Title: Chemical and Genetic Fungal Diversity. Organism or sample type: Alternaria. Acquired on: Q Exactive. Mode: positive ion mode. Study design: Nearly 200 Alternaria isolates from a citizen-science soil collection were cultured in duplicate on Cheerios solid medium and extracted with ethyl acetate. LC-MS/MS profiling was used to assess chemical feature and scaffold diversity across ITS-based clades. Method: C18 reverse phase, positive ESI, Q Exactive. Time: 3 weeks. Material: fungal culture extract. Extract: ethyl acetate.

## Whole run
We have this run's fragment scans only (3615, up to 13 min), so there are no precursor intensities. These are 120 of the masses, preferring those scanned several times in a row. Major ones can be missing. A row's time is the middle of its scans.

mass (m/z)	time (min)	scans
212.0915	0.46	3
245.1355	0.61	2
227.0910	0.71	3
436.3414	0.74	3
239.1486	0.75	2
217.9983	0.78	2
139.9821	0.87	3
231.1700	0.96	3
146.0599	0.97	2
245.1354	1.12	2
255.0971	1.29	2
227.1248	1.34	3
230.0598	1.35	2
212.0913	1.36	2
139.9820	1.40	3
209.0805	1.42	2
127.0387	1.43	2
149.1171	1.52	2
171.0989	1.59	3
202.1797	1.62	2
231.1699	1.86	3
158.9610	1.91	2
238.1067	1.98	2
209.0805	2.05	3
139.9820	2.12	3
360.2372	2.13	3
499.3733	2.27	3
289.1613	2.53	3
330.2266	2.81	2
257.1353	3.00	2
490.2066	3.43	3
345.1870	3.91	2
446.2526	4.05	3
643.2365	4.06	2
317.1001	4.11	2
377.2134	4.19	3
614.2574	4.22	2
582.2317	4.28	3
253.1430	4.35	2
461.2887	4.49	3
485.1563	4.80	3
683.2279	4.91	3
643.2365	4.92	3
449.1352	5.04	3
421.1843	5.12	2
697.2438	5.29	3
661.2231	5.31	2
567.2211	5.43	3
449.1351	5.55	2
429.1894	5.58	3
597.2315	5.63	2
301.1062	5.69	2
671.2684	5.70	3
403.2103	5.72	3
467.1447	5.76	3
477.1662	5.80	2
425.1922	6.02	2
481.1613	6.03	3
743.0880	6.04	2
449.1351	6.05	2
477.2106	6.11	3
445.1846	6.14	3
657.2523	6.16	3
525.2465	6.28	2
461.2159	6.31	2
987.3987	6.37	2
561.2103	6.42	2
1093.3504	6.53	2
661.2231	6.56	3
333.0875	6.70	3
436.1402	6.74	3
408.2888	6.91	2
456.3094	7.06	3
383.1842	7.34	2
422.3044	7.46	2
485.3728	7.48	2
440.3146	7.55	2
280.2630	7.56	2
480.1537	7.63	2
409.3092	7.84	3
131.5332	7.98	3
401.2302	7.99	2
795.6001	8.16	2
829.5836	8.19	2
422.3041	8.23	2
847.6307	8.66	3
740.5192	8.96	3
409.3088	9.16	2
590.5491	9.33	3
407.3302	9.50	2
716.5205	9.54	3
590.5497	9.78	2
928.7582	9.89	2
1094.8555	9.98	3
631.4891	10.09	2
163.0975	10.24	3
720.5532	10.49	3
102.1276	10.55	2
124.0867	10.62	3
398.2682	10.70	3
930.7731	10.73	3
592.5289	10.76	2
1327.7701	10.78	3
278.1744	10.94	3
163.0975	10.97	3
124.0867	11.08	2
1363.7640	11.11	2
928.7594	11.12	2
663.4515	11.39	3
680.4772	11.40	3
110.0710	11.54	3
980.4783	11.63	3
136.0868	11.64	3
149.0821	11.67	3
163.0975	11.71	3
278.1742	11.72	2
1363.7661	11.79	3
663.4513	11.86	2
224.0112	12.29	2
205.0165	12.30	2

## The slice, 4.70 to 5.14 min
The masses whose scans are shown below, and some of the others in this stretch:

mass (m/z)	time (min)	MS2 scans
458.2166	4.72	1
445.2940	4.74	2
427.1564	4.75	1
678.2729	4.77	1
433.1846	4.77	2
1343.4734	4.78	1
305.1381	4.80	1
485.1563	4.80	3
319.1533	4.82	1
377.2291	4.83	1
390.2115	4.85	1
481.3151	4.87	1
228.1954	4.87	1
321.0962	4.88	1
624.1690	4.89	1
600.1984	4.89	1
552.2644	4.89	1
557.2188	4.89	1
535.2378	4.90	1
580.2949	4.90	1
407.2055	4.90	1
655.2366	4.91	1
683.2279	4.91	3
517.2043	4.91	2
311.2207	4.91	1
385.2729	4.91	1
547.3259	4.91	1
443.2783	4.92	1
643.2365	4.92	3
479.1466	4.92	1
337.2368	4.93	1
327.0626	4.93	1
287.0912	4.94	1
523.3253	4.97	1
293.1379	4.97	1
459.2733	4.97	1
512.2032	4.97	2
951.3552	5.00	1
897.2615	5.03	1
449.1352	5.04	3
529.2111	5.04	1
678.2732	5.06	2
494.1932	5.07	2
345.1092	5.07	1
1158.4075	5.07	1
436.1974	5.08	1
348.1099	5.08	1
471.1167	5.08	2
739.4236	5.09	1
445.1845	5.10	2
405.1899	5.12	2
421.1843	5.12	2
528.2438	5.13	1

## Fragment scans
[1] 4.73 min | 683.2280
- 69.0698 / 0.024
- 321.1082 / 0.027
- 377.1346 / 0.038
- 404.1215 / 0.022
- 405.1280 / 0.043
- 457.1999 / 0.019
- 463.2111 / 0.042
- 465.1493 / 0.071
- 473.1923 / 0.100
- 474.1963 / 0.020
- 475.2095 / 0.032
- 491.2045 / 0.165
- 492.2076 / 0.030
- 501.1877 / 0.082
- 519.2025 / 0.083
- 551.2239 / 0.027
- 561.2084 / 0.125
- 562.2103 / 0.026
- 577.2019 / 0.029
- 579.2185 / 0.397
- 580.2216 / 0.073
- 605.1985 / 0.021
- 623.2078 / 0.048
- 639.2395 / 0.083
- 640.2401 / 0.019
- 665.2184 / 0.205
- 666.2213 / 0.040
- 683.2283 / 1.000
Ion formula probably C33H40NaO14+. (p = 0.65).
Annotated peaks:
- 69.0698 C5H9+
- 321.1082 C18H18NaO4+
- 377.1346 C21H22NaO5+
- 457.1999 C29H29O5+
- 463.2111 C28H31O6+
- 465.1493 C24H26NaO8+
- 473.1923 C27H30NaO6+
- 551.2239 C29H36NaO9+ (loss of C4H4O5)
- 577.2019 C30H34NaO10+ (loss of C3H6O4)
- 579.2185 C30H36NaO10+ (loss of C3H4O4)
- 623.2078 C31H36NaO12+ (loss of C2H4O2)
- 639.2395 C32H40NaO12+ (loss of CO2)
- 665.2184 C33H38NaO13+ (loss of H2O)
- 683.2283 C33H40NaO14+ precursor

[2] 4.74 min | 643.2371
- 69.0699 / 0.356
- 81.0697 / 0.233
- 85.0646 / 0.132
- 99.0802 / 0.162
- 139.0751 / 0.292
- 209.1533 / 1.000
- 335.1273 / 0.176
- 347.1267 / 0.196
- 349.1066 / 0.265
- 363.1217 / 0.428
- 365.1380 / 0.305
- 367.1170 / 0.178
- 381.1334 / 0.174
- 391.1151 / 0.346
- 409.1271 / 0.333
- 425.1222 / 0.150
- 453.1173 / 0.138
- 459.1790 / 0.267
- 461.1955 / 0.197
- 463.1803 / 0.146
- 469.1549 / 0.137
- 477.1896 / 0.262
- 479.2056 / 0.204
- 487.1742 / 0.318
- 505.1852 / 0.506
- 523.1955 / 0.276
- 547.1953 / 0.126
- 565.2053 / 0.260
C33H39O13+; most likely C33H38O13 as [M+H]+. No structure assigned. (p = 0.94).
Annotated peaks:
- 69.0699 C5H9+
- 81.0697 C6H9+
- 85.0646 C5H9O+
- 99.0802 C6H11O+
- 139.0751 C8H11O2+
- 209.1533 C13H21O2+
- 335.1273 C21H19O4+
- 347.1267 C22H19O4+
- 349.1066 C21H17O5+
- 363.1217 C22H19O5+
- 365.1380 C22H21O5+
- 367.1170 C21H19O6+
- 381.1334 C22H21O6+
- 391.1151 C23H19O6+
- 409.1271 C23H21O7+
- 425.1222 C23H21O8+
- 453.1173 C24H21O9+ (loss of C9H18O4)
- 459.1790 C28H27O6+ (loss of C5H12O7)
- 461.1955 C28H29O6+ (loss of C5H10O7)
- 463.1803 C20H31O12+ (loss of C13H8O)
- 477.1896 C28H29O7+ (loss of C5H10O6)
- 479.2056 C28H31O7+ (loss of C5H8O6)
- 505.1852 C29H29O8+ (loss of C4H10O5)
- 523.1955 C29H31O9+ (loss of C4H8O4)
- 547.1953 C31H31O9+
- 565.2053 C31H33O10+ (loss of C2H6O3)

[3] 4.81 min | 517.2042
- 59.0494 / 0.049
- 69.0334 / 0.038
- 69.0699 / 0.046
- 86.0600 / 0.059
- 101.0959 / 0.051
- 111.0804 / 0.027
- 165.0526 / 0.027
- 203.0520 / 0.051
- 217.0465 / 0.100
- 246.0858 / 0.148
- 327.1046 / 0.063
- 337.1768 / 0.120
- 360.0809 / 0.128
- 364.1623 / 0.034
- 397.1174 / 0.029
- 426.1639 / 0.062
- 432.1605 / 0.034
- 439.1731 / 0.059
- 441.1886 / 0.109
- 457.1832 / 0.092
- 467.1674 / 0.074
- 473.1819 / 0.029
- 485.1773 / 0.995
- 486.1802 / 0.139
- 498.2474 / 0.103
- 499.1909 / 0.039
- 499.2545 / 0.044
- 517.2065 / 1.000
Ion formula probably C25H34NaO10+. (p = 0.78).
Annotated peaks:
- 59.0494 C3H7O+
- 69.0699 C5H9+
- 101.0959 C6H13O+
- 203.0520 C6H12NaO6+
- 217.0465 C10H10NaO4+
- 246.0858 C12H15NaO4+•
- 327.1046 C13H20NaO8+ (loss of C12H14O2)
- 337.1768 C20H26NaO3+ (loss of C5H8O7)
- 360.0809 C16H17NaO8+•
- 457.1832 C23H30NaO8+ (loss of C2H4O2)
- 485.1773 C24H30NaO9+ (loss of CH4O)
- 517.2065 C25H34NaO10+ precursor

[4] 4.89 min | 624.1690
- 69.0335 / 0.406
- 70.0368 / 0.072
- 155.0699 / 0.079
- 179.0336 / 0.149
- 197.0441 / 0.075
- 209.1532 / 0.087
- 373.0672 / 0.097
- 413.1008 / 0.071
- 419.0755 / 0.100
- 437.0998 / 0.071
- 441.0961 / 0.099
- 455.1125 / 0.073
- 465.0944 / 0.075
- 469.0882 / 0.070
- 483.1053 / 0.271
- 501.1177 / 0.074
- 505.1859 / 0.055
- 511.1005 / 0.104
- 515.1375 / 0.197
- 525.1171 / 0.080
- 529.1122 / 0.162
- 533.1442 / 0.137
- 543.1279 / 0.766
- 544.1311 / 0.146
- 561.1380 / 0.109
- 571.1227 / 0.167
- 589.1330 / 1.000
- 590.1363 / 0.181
Ion formula C31H30NO13+; adduct and structure open. (p = 0.91).
Annotated peaks:
- 69.0335 C4H5O+
- 155.0699 C8H11O3+
- 179.0336 C9H7O4+
- 197.0441 C9H9O5+
- 209.1532 C13H21O2+
- 413.1008 C25H17O6+
- 419.0755 C23H15O8+
- 441.0961 C26H17O7+ (loss of C5H13NO6)
- 455.1125 C27H19O7+ (loss of C4H11NO6)
- 465.0944 C28H17O7+
- 483.1053 C28H19O8+
- 501.1177 C28H21O9+ (loss of C3H9NO4)
- 505.1859 C29H29O8+ (loss of C2HNO5)
- 511.1005 C29H19O9+
- 525.1171 C30H21O9+
- 529.1122 C29H21O10+
- 533.1442 C29H25O10+ (loss of C2H5NO3)
- 543.1279 C30H23O10+
- 561.1380 C30H25O11+ (loss of CH5NO2)
- 571.1227 C31H23O11+ (loss of 2 H2O + NH3)
- 589.1330 C31H25O12+ (loss of H2O + NH3)
Structure candidates for C31H26O13 [M+NH4]+, most likely first:
- 0.10 COC(=O)C12Oc3cc4c(c(O)c3C(=O)C1(O)C(O)CCC2O)C1C=CC2(C4)C(=O)c3cc(C)cc(O)c3C(=O)C2(O)C1=O
- 0.04 COC(=O)C1(C(O)CCC(=O)O)CC(=O)c2c(cc3c(c2O)C2C=CC4(C3)C(=O)c3cc(C)cc(O)c3C(=O)C4(O)C2=O)O1
- 0.86 not listed

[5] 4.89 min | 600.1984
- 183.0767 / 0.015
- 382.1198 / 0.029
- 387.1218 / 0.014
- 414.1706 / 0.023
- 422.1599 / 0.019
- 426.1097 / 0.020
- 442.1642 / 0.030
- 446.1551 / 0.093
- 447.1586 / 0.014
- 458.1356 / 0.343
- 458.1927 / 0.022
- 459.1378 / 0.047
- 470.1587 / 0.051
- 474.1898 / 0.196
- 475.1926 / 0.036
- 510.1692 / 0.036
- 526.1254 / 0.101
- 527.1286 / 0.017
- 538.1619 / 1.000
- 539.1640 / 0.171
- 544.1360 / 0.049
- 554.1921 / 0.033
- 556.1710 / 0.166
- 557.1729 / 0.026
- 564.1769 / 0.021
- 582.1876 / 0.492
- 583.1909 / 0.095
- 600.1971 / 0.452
Formula only (level 4): C30H26FN7O6, [M+H]+.
Annotated peaks:
- 446.1551 C22H20N7O4+ (loss of C8H7FO2)
- 526.1254 C26H17FN7O5+ (loss of C4H10O)
- 538.1619 C28H21FN7O4+ (loss of C2H6O2)
- 544.1360 C26H19FN7O6+ (loss of C4H8)
- 556.1710 C28H23FN7O5+ (loss of C2H4O)
- 582.1876 C30H25FN7O5+ (loss of H2O)
- 600.1971 C30H27FN7O6+ precursor

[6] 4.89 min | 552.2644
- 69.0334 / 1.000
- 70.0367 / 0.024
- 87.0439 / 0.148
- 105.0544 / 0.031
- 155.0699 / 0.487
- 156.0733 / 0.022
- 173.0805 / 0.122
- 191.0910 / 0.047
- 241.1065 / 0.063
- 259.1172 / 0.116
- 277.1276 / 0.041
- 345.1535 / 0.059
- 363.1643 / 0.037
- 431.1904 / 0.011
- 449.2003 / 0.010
Likely CC(O)CC(=O)OC(C)CC(=O)OC(C)CC(=O)OC(C)CC(=O)OC(C)CC(=O)OC(C)CC(=O)O (C24H38O13, [M+NH4]+). (p = 0.79). Likely class: Carboxylic acids and derivatives.
Annotated peaks:
- 69.0334 C4H5O+
- 87.0439 C4H7O2+
- 155.0699 C8H11O3+
- 173.0805 C8H13O4+
- 191.0910 C8H15O5+
- 241.1065 C12H17O5+
- 259.1172 C12H19O6+
- 277.1276 C12H21O7+
- 345.1535 C16H25O8+
Structure candidates for C24H38O13 [M+NH4]+, most likely first:
- 0.79 CC(O)CC(=O)OC(C)CC(=O)OC(C)CC(=O)OC(C)CC(=O)OC(C)CC(=O)OC(C)CC(=O)O
- 0.21 not listed

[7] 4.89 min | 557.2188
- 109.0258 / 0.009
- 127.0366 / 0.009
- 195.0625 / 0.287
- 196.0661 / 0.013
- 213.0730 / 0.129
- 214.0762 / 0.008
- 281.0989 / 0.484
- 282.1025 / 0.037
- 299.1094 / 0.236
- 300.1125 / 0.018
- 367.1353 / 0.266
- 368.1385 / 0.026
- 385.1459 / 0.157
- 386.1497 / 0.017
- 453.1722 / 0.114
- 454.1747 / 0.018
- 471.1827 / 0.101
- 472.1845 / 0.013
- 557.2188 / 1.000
Appears at about the same time as scan 6, and the two masses fit one molecule, C24H38O13, as [M+NH4]+ there and [M+Na]+ here. Likely CC(O)CC(=O)OC(C)CC(=O)OC(C)CC(=O)OC(C)CC(=O)OC(C)CC(=O)OC(C)CC(=O)O (C24H38O13, [M+Na]+). (p = 0.79). Likely class: Carboxylic acids and derivatives.
Annotated peaks:
- 195.0625 C8H12NaO4+
- 213.0730 C8H14NaO5+
- 281.0989 C12H18NaO6+
- 299.1094 C12H20NaO7+
- 367.1353 C16H24NaO8+ (loss of C8H14O5)
- 385.1459 C16H26NaO9+ (loss of C8H12O4)
- 453.1722 C20H30NaO10+ (loss of C4H8O3)
- 471.1827 C20H32NaO11+ (loss of C4H6O2)
- 557.2188 C24H38NaO13+ precursor
Structure candidates for C24H38O13 [M+Na]+, most likely first:
- 0.79 CC(O)CC(=O)OC(C)CC(=O)OC(C)CC(=O)OC(C)CC(=O)OC(C)CC(=O)OC(C)CC(=O)O
- 0.21 not listed

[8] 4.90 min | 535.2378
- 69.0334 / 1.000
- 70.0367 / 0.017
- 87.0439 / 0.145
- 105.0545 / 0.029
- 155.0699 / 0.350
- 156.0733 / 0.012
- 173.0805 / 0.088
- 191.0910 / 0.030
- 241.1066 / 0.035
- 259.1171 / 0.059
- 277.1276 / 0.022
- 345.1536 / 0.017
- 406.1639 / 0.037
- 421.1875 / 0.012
Appears at about the same time as scan 6, and together they fit one molecule, C24H38O13, as [M+NH4]+ there and [M+H]+ here. The ion is then C24H39O13+.
Annotated peaks:
- 69.0334 C4H5O+
- 87.0439 C4H7O2+
- 155.0699 C8H11O3+
- 173.0805 C8H13O4+
- 259.1171 C12H19O6+
Structure candidates for C24H38O13 [M+H]+, most likely first:
- 0.57 CC(O)CC(=O)OC(C)CC(=O)OC(C)CC(=O)OC(C)CC(=O)OC(C)CC(=O)OC(C)CC(=O)O
- 0.43 not listed

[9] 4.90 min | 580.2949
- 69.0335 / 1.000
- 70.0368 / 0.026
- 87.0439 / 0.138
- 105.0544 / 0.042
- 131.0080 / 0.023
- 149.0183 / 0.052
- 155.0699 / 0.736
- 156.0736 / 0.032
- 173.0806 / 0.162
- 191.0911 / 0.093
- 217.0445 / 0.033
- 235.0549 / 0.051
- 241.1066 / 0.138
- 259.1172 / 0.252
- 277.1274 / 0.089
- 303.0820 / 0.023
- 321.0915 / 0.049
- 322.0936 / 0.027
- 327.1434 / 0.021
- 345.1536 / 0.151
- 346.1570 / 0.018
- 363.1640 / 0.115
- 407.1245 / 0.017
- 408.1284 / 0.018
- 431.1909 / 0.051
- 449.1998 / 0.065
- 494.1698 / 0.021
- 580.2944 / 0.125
C26H46NO13+; most likely C26H42O13 as [M+NH4]+. No structure assigned. (p = 0.90). Likely class: Carboxylic acids and derivatives.
Annotated peaks:
- 69.0335 C4H5O+
- 87.0439 C4H7O2+
- 105.0544 C4H9O3+
- 155.0699 C8H11O3+
- 173.0806 C8H13O4+
- 191.0911 C8H15O5+
- 241.1066 C12H17O5+
- 259.1172 C12H19O6+
- 277.1274 C12H21O7+
- 345.1536 C16H25O8+
- 363.1640 C16H27O9+
- 431.1909 C20H31O10+ (loss of C6H15NO3)
- 449.1998 C20H33O11+ (loss of C6H13NO2)
- 580.2944 C26H46NO13+ precursor
Structure candidates for C26H42O13 [M+NH4]+, most likely first:
- 0.22 CCOC(=O)CC(C)OC(=O)CC(C)OC(=O)CC(C)OC(=O)CC(C)OC(=O)CC(C)OC(=O)CC(C)O (in silico)
- 0.78 not listed

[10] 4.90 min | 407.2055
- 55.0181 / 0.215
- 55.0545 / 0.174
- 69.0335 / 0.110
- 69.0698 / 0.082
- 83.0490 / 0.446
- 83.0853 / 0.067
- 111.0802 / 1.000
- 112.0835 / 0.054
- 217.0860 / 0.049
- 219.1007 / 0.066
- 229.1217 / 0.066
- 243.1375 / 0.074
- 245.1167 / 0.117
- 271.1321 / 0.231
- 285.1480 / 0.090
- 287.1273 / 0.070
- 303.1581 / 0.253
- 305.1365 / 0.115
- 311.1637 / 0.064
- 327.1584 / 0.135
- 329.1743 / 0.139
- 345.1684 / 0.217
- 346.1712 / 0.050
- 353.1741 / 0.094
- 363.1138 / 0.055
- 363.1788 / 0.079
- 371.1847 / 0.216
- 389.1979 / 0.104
C22H31O7+; most likely C22H30O7 as [M+H]+. No structure assigned. (p = 0.90).
Annotated peaks:
- 55.0181 C3H3O+
- 55.0545 C4H7+
- 69.0335 C4H5O+
- 69.0698 C5H9+
- 83.0490 C5H7O+
- 83.0853 C6H11+
- 111.0802 C7H11O+
- 217.0860 C13H13O3+ (loss of C9H18O4)
- 219.1007 C13H15O3+ (loss of C9H16O4)
- 229.1217 C15H17O2+ (loss of C7H14O5)
- 243.1375 C16H19O2+ (loss of C6H12O5)
- 245.1167 C15H17O3+ (loss of C7H14O4)
- 271.1321 C17H19O3+ (loss of C5H12O4)
- 285.1480 C18H21O3+ (loss of C4H10O4)
- 287.1273 C17H19O4+ (loss of C5H12O3)
- 303.1581 C18H23O4+ (loss of C4H8O3)
- 305.1365 C17H21O5+ (loss of C5H10O2)
- 311.1637 C20H23O3+
- 327.1584 C20H23O4+
- 329.1743 C20H25O4+ (loss of C2H6O3)
- 345.1684 C20H25O5+ (loss of C2H6O2)
- 353.1741 C22H25O4+ (loss of 3 H2O)
- 363.1788 C20H27O6+ (loss of C2H4O)
- 371.1847 C22H27O5+ (loss of 2 H2O)

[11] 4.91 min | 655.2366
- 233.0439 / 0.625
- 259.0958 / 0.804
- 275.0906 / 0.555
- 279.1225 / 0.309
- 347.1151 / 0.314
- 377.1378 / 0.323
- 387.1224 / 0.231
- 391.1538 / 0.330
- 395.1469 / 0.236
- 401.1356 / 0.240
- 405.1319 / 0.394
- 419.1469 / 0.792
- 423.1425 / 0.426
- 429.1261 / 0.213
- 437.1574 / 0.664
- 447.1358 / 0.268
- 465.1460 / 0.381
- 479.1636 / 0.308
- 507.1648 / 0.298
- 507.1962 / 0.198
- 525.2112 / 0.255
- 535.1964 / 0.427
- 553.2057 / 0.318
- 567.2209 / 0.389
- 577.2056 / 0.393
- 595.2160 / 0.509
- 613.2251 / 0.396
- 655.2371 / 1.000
Ion formula probably C34H39O13+. (p = 0.81).
Annotated peaks:
- 233.0439 C12H9O5+
- 259.0958 C15H15O4+
- 275.0906 C15H15O5+
- 279.1225 C15H19O5+
- 377.1378 C23H21O5+
- 387.1224 C24H19O5+
- 391.1538 C24H23O5+
- 395.1469 C23H23O6+
- 405.1319 C24H21O6+
- 419.1469 C25H23O6+
- 423.1425 C24H23O7+
- 437.1574 C25H25O7+
- 507.1648 C28H27O9+ (loss of C6H12O4)
- 525.2112 C29H33O9+ (loss of C5H6O4)
- 535.1964 C30H31O9+ (loss of C4H8O4)
- 553.2057 C30H33O10+ (loss of C4H6O3)
- 567.2209 C31H35O10+ (loss of C3H4O3)
- 577.2056 C32H33O10+ (loss of C2H6O3)
- 595.2160 C32H35O11+ (loss of C2H4O2)
- 613.2251 C32H37O12+ (loss of C2H2O)
- 655.2371 C34H39O13+ precursor

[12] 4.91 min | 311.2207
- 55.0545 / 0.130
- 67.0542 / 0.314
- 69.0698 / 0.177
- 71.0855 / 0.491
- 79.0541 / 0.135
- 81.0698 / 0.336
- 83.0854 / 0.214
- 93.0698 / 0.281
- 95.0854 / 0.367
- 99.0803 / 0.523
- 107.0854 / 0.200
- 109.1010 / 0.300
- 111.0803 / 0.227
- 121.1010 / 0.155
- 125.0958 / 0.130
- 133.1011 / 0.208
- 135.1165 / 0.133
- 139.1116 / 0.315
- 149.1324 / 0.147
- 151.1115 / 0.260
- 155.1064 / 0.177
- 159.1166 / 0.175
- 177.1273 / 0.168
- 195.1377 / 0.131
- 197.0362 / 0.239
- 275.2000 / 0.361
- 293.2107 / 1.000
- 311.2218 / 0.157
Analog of FA 18:3;O; mass difference +15.9949, +O. Likely C18H30O4, observed as [M+H]+. Reads as an extra oxygen (hydroxylated or oxidized form). The scaffold is a hypothesis.
Annotated peaks:
- 55.0545 C4H7+
- 67.0542 C5H7+
- 69.0698 C5H9+
- 71.0855 C5H11+
- 79.0541 C6H7+
- 81.0698 C6H9+
- 83.0854 C6H11+
- 93.0698 C7H9+
- 95.0854 C7H11+
- 99.0803 C6H11O+
- 107.0854 C8H11+
- 109.1010 C8H13+
- 111.0803 C7H11O+
- 121.1010 C9H13+ (loss of C9H18O4)
- 125.0958 C8H13O+ (loss of C10H18O3)
- 133.1011 C10H13+ (loss of C8H18O4)
- 135.1165 C10H15+ (loss of C8H16O4)
- 139.1116 C9H15O+ (loss of C9H16O3)
- 149.1324 C11H17+ (loss of C7H14O4)
- 151.1115 C10H15O+ (loss of C8H16O3)
- 159.1166 C12H15+
- 177.1273 C12H17O+ (loss of C6H14O3)
- 195.1377 C12H19O2+ (loss of C6H12O2)
- 293.2107 C18H29O3+ (loss of H2O)
- 311.2218 C18H31O4+ precursor

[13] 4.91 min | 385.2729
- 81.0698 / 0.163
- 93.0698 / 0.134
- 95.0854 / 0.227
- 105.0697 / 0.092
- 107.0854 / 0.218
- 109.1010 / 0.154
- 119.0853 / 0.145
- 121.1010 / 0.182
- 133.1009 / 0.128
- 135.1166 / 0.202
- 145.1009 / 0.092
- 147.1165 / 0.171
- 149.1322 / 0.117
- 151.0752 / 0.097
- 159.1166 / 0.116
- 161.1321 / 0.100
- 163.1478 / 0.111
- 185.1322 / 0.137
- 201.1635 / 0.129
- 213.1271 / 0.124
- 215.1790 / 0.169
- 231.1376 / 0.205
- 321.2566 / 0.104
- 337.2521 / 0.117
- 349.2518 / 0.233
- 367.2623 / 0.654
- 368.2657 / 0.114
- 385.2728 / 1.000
Ion formula C25H37O3+; adduct and structure open. (p = 1.00).
Annotated peaks:
- 81.0698 C6H9+
- 93.0698 C7H9+
- 95.0854 C7H11+
- 105.0697 C8H9+
- 107.0854 C8H11+
- 109.1010 C8H13+
- 119.0853 C9H11+
- 121.1010 C9H13+
- 133.1009 C10H13+
- 135.1166 C10H15+
- 145.1009 C11H13+
- 147.1165 C11H15+
- 149.1322 C11H17+
- 151.0752 C9H11O2+
- 159.1166 C12H15+
- 161.1321 C12H17+
- 163.1478 C12H19+
- 185.1322 C14H17+
- 201.1635 C15H21+ (loss of C10H16O3)
- 213.1271 C15H17O+ (loss of C10H20O2)
- 215.1790 C16H23+ (loss of C9H14O3)
- 231.1376 C15H19O2+ (loss of C10H18O)
- 321.2566 C24H33+ (loss of CH2O2 + H2O)
- 337.2521 C24H33O+ (loss of CH4O2)
- 349.2518 C25H33O+ (loss of 2 H2O)
- 367.2623 C25H35O2+ (loss of H2O)
- 385.2728 C25H37O3+ precursor

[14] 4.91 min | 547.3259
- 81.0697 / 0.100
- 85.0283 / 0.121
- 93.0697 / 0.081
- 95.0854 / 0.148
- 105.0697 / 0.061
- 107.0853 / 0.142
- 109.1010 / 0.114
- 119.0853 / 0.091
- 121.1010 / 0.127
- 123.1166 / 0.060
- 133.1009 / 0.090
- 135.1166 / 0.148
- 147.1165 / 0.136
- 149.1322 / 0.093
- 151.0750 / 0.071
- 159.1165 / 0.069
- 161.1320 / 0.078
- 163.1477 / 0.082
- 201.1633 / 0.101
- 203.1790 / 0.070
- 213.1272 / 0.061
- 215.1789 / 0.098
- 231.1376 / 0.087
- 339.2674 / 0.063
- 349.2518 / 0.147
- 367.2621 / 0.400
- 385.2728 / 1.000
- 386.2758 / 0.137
C31H47O8+; most likely C31H46O8 as [M+H]+. No structure assigned. (p = 0.85).
Annotated peaks:
- 81.0697 C6H9+
- 85.0283 C4H5O2+
- 93.0697 C7H9+
- 95.0854 C7H11+
- 105.0697 C8H9+
- 107.0853 C8H11+
- 109.1010 C8H13+
- 119.0853 C9H11+
- 121.1010 C9H13+
- 123.1166 C9H15+
- 133.1009 C10H13+
- 135.1166 C10H15+
- 147.1165 C11H15+
- 149.1322 C11H17+
- 151.0750 C9H11O2+
- 159.1165 C12H15+
- 161.1320 C12H17+
- 163.1477 C12H19+
- 201.1633 C15H21+
- 203.1790 C15H23+
- 213.1272 C15H17O+
- 215.1789 C16H23+
- 231.1376 C15H19O2+
- 339.2674 C24H35O+
- 349.2518 C25H33O+ (loss of C6H14O7)
- 367.2621 C25H35O2+ (loss of C6H12O6)
- 385.2728 C25H37O3+ (loss of C6H10O5)

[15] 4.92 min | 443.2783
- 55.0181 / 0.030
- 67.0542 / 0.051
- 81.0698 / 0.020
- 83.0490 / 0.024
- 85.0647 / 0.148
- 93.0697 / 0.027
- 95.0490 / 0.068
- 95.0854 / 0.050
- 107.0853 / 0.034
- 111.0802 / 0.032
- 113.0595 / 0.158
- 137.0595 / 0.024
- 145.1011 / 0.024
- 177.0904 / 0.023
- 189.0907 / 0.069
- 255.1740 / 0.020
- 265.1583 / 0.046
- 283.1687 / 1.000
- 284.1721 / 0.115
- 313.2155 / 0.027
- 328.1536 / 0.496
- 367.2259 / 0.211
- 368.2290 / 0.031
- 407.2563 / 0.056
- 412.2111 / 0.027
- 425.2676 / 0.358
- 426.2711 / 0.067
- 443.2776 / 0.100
Ion formula C27H39O5+; adduct and structure open. (p = 1.00).
Annotated peaks:
- 67.0542 C5H7+
- 85.0647 C5H9O+
- 95.0490 C6H7O+
- 95.0854 C7H11+
- 113.0595 C6H9O2+
- 189.0907 C12H13O2+
- 265.1583 C19H21O+ (loss of C8H18O4)
- 283.1687 C19H23O2+ (loss of C8H16O3)
- 367.2259 C24H31O3+ (loss of C3H8O2)
- 407.2563 C27H35O3+ (loss of 2 H2O)
- 425.2676 C27H37O4+ (loss of H2O)
- 443.2776 C27H39O5+ precursor

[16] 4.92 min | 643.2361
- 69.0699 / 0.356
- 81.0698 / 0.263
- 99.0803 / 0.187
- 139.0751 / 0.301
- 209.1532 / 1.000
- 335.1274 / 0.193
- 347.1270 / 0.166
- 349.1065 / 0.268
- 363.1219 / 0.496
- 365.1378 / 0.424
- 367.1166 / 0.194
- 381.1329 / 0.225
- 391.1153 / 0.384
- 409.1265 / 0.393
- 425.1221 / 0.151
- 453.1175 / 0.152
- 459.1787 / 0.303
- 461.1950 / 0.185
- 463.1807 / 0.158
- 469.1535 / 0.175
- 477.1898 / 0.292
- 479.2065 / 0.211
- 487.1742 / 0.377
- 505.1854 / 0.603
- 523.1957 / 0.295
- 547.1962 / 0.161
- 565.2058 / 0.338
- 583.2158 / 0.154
C33H39O13+; most likely C33H38O13 as [M+H]+. No structure assigned. (p = 0.94).
Annotated peaks:
- 69.0699 C5H9+
- 81.0698 C6H9+
- 99.0803 C6H11O+
- 139.0751 C8H11O2+
- 209.1532 C13H21O2+
- 335.1274 C21H19O4+
- 347.1270 C22H19O4+
- 349.1065 C21H17O5+
- 363.1219 C22H19O5+
- 365.1378 C22H21O5+
- 367.1166 C21H19O6+
- 381.1329 C22H21O6+
- 391.1153 C23H19O6+
- 409.1265 C23H21O7+
- 425.1221 C23H21O8+
- 453.1175 C24H21O9+ (loss of C9H18O4)
- 459.1787 C28H27O6+ (loss of C5H12O7)
- 461.1950 C28H29O6+ (loss of C5H10O7)
- 463.1807 C20H31O12+ (loss of C13H8O)
- 477.1898 C28H29O7+ (loss of C5H10O6)
- 479.2065 C28H31O7+ (loss of C5H8O6)
- 505.1854 C29H29O8+ (loss of C4H10O5)
- 523.1957 C29H31O9+ (loss of C4H8O4)
- 547.1962 C31H31O9+
- 565.2058 C31H33O10+ (loss of C2H6O3)
- 583.2158 C31H35O11+ (loss of C2H4O2)

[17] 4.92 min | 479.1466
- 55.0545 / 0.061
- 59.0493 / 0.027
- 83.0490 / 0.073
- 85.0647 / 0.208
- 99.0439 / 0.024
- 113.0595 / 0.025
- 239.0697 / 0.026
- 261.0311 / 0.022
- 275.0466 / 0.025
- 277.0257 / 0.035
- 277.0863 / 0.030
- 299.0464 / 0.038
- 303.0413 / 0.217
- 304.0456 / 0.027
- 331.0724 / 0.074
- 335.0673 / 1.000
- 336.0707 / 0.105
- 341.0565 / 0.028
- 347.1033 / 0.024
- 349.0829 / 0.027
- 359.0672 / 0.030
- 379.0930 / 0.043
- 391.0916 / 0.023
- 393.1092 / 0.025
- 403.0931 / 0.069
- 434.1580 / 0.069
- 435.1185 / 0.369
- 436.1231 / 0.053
Low-mass fragments fit 85.0647 C5H9O+, 83.0490 C5H7O+, 55.0545 C4H7+.

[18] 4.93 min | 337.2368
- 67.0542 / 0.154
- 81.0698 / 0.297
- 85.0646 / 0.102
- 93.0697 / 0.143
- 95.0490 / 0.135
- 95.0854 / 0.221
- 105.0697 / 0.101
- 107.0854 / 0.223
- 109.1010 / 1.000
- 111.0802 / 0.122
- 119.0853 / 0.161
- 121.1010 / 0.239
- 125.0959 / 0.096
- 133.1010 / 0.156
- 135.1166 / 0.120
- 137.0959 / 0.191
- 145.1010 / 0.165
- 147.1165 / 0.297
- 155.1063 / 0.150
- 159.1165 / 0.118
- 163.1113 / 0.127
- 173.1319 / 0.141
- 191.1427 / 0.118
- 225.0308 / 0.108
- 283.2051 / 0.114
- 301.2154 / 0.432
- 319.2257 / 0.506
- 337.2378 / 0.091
Ion formula C20H33O4+; adduct and structure open. (p = 1.00).
Annotated peaks:
- 67.0542 C5H7+
- 81.0698 C6H9+
- 85.0646 C5H9O+
- 93.0697 C7H9+
- 95.0490 C6H7O+
- 95.0854 C7H11+
- 105.0697 C8H9+
- 107.0854 C8H11+
- 109.1010 C8H13+
- 111.0802 C7H11O+
- 119.0853 C9H11+
- 121.1010 C9H13+
- 125.0959 C8H13O+
- 133.1010 C10H13+
- 135.1166 C10H15+
- 137.0959 C9H13O+
- 145.1010 C11H13+ (loss of C9H20O4)
- 147.1165 C11H15+ (loss of C9H18O4)
- 155.1063 C9H15O2+ (loss of C11H18O2)
- 159.1165 C12H15+ (loss of C8H18O4)
- 163.1113 C11H15O+ (loss of C9H18O3)
- 173.1319 C13H17+ (loss of C7H16O4)
- 191.1427 C13H19O+ (loss of C7H14O3)
- 283.2051 C20H27O+ (loss of 3 H2O)
- 301.2154 C20H29O2+ (loss of 2 H2O)
- 319.2257 C20H31O3+ (loss of H2O)
- 337.2378 C20H33O4+ precursor

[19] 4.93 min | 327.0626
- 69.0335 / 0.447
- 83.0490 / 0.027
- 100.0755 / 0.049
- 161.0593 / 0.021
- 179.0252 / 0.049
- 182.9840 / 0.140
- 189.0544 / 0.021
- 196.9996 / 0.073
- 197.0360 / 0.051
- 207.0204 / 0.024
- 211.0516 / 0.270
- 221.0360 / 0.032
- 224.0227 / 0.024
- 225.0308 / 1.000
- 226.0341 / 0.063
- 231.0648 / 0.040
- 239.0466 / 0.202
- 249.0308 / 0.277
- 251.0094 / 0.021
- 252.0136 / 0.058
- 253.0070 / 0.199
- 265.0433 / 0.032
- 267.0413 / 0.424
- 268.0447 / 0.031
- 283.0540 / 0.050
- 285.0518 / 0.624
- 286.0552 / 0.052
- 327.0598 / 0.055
C15H16ClO6+; most likely C15H15ClO6 as [M+H]+. No structure assigned. (p = 0.83).
Annotated peaks:
- 69.0335 C4H5O+
- 179.0252 C10H8ClO+ (loss of C5H8O5)
- 182.9840 C8H4ClO3+ (loss of C7H12O3)
- 196.9996 C9H6ClO3+ (loss of C6H10O3)
- 197.0360 C10H10ClO2+ (loss of C5H6O4)
- 211.0516 C11H12ClO2+ (loss of C4H4O4)
- 225.0308 C11H10ClO3+ (loss of C4H6O3)
- 231.0648 C13H11O4+ (loss of C2H5ClO2)
- 239.0466 C12H12ClO3+ (loss of C3H4O3)
- 249.0308 C13H10ClO3+ (loss of C2H6O3)
- 267.0413 C13H12ClO4+ (loss of C2H4O2)
- 285.0518 C13H14ClO5+ (loss of C2H2O)
- 327.0598 C15H16ClO6+ precursor

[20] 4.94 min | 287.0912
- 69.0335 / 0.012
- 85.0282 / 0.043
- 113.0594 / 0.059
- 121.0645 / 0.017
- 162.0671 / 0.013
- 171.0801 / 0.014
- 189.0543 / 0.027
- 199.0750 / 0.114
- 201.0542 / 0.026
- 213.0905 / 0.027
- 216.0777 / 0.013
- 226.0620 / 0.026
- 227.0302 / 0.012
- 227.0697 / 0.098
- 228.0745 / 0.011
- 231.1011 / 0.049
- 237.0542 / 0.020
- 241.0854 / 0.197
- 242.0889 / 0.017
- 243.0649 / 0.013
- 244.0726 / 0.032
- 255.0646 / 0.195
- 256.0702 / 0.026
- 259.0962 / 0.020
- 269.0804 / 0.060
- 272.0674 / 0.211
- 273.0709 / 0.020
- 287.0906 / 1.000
Ion formula C16H15O5+; adduct and structure open. (p = 1.00).
Annotated peaks:
- 69.0335 C4H5O+
- 85.0282 C4H5O2+
- 113.0594 C6H9O2+ (loss of C10H6O3)
- 121.0645 C8H9O+ (loss of C8H6O4)
- 171.0801 C12H11O+ (loss of C4H4O4)
- 189.0543 C11H9O3+ (loss of C5H6O2)
- 199.0750 C13H11O2+ (loss of C3H4O3)
- 201.0542 C12H9O3+ (loss of C4H6O2)
- 213.0905 C14H13O2+ (loss of C2H2O3)
- 226.0620 C14H10O3+•
- 227.0697 C14H11O3+ (loss of C2H4O2)
- 231.1011 C14H15O3+ (loss of C2O2)
- 237.0542 C15H9O3+
- 241.0854 C15H13O3+ (loss of CH2O2)
- 243.0649 C14H11O4+ (loss of C2H4O)
- 244.0726 C14H12O4+•
- 255.0646 C15H11O4+ (loss of CH4O)
- 259.0962 C15H15O4+ (loss of CO)
- 269.0804 C16H13O4+ (loss of H2O)
- 272.0674 C15H12O5+•
- 287.0906 C16H15O5+ precursor

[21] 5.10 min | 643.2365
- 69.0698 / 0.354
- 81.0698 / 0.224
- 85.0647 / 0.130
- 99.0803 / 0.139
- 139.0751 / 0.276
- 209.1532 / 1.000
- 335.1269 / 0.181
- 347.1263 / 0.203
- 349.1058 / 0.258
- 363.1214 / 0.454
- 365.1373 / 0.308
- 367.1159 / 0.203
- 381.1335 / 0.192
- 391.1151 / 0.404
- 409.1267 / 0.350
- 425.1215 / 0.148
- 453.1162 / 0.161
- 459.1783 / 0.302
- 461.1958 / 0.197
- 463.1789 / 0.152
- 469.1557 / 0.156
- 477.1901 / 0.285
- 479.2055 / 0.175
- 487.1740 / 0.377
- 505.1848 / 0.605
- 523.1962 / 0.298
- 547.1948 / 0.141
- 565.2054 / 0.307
C33H39O13+; most likely C33H38O13 as [M+H]+. No structure assigned. (p = 0.94).
Annotated peaks:
- 69.0698 C5H9+
- 81.0698 C6H9+
- 85.0647 C5H9O+
- 99.0803 C6H11O+
- 139.0751 C8H11O2+
- 209.1532 C13H21O2+
- 335.1269 C21H19O4+
- 347.1263 C22H19O4+
- 349.1058 C21H17O5+
- 363.1214 C22H19O5+
- 365.1373 C22H21O5+
- 367.1159 C21H19O6+
- 381.1335 C22H21O6+
- 391.1151 C23H19O6+
- 409.1267 C23H21O7+
- 425.1215 C23H21O8+
- 453.1162 C24H21O9+ (loss of C9H18O4)
- 459.1783 C28H27O6+ (loss of C5H12O7)
- 461.1958 C28H29O6+ (loss of C5H10O7)
- 463.1789 C20H31O12+ (loss of C13H8O)
- 477.1901 C28H29O7+ (loss of C5H10O6)
- 479.2055 C28H31O7+ (loss of C5H8O6)
- 505.1848 C29H29O8+ (loss of C4H10O5)
- 523.1962 C29H31O9+ (loss of C4H8O4)
- 547.1948 C31H31O9+
- 565.2054 C31H33O10+ (loss of C2H6O3)

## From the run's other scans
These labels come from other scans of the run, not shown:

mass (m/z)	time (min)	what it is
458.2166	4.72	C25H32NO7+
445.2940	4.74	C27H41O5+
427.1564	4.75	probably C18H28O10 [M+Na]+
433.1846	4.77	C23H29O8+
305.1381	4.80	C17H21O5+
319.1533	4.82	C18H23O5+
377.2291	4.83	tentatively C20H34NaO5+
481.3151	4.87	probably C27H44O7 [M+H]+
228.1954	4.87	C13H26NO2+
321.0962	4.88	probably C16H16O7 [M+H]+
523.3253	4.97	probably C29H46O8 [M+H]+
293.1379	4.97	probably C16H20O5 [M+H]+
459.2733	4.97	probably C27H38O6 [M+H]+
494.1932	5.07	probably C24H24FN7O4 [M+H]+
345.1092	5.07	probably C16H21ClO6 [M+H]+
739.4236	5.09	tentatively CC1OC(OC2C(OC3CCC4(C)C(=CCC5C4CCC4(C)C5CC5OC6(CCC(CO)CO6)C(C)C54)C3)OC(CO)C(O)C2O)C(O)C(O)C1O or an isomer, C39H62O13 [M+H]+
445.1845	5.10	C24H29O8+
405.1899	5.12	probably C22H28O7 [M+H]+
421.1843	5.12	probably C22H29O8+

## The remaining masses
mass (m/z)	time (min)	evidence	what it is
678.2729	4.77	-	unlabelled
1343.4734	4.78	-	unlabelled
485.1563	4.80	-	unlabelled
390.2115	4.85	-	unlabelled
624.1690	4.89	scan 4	C31H30NO13+
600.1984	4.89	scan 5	probably C30H26FN7O6 [M+H]+
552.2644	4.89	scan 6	likely CC(O)CC(=O)OC(C)CC(=O)OC(C)CC(=O)OC(C)CC(=O)OC(C)CC(=O)OC(C)CC(=O)O, C24H38O13 [M+NH4]+, usually a lab contaminant
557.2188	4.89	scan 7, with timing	probably [M+Na]+ of the molecule that gives 552.2644 (C24H38O13), usually a lab contaminant
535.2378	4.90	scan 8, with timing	probably [M+H]+ of the molecule that gives 552.2644 (C24H38O13), usually a lab contaminant
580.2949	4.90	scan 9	probably C26H42O13 [M+NH4]+
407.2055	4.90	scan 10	probably C22H30O7 [M+H]+
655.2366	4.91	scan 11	tentatively C34H39O13+
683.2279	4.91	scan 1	tentatively C33H40NaO14+
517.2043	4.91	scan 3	tentatively C25H34NaO10+
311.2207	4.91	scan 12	probably C18H30O4 [M+H]+
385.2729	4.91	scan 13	C25H37O3+
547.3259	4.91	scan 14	probably C31H46O8 [M+H]+
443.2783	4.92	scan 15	C27H39O5+
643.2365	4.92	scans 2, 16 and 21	probably C33H38O13 [M+H]+
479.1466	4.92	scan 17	unlabelled
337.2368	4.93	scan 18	C20H33O4+
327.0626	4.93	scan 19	probably C15H15ClO6 [M+H]+
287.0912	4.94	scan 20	C16H15O5+
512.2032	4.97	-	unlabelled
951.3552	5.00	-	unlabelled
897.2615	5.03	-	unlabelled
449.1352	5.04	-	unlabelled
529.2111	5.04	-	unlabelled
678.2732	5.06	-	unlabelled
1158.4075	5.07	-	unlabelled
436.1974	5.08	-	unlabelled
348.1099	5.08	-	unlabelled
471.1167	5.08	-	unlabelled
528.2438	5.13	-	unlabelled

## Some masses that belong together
- At 4.89 min, 3 masses probably come from one molecule, likely CC(O)CC(=O)OC(C)CC(=O)OC(C)CC(=O)OC(C)CC(=O)OC(C)CC(=O)OC(C)CC(=O)O (C24H38O13), usually a lab contaminant: 552.2644 [M+NH4]+, 535.2378 [M+H]+ and 557.2188 [M+Na]+.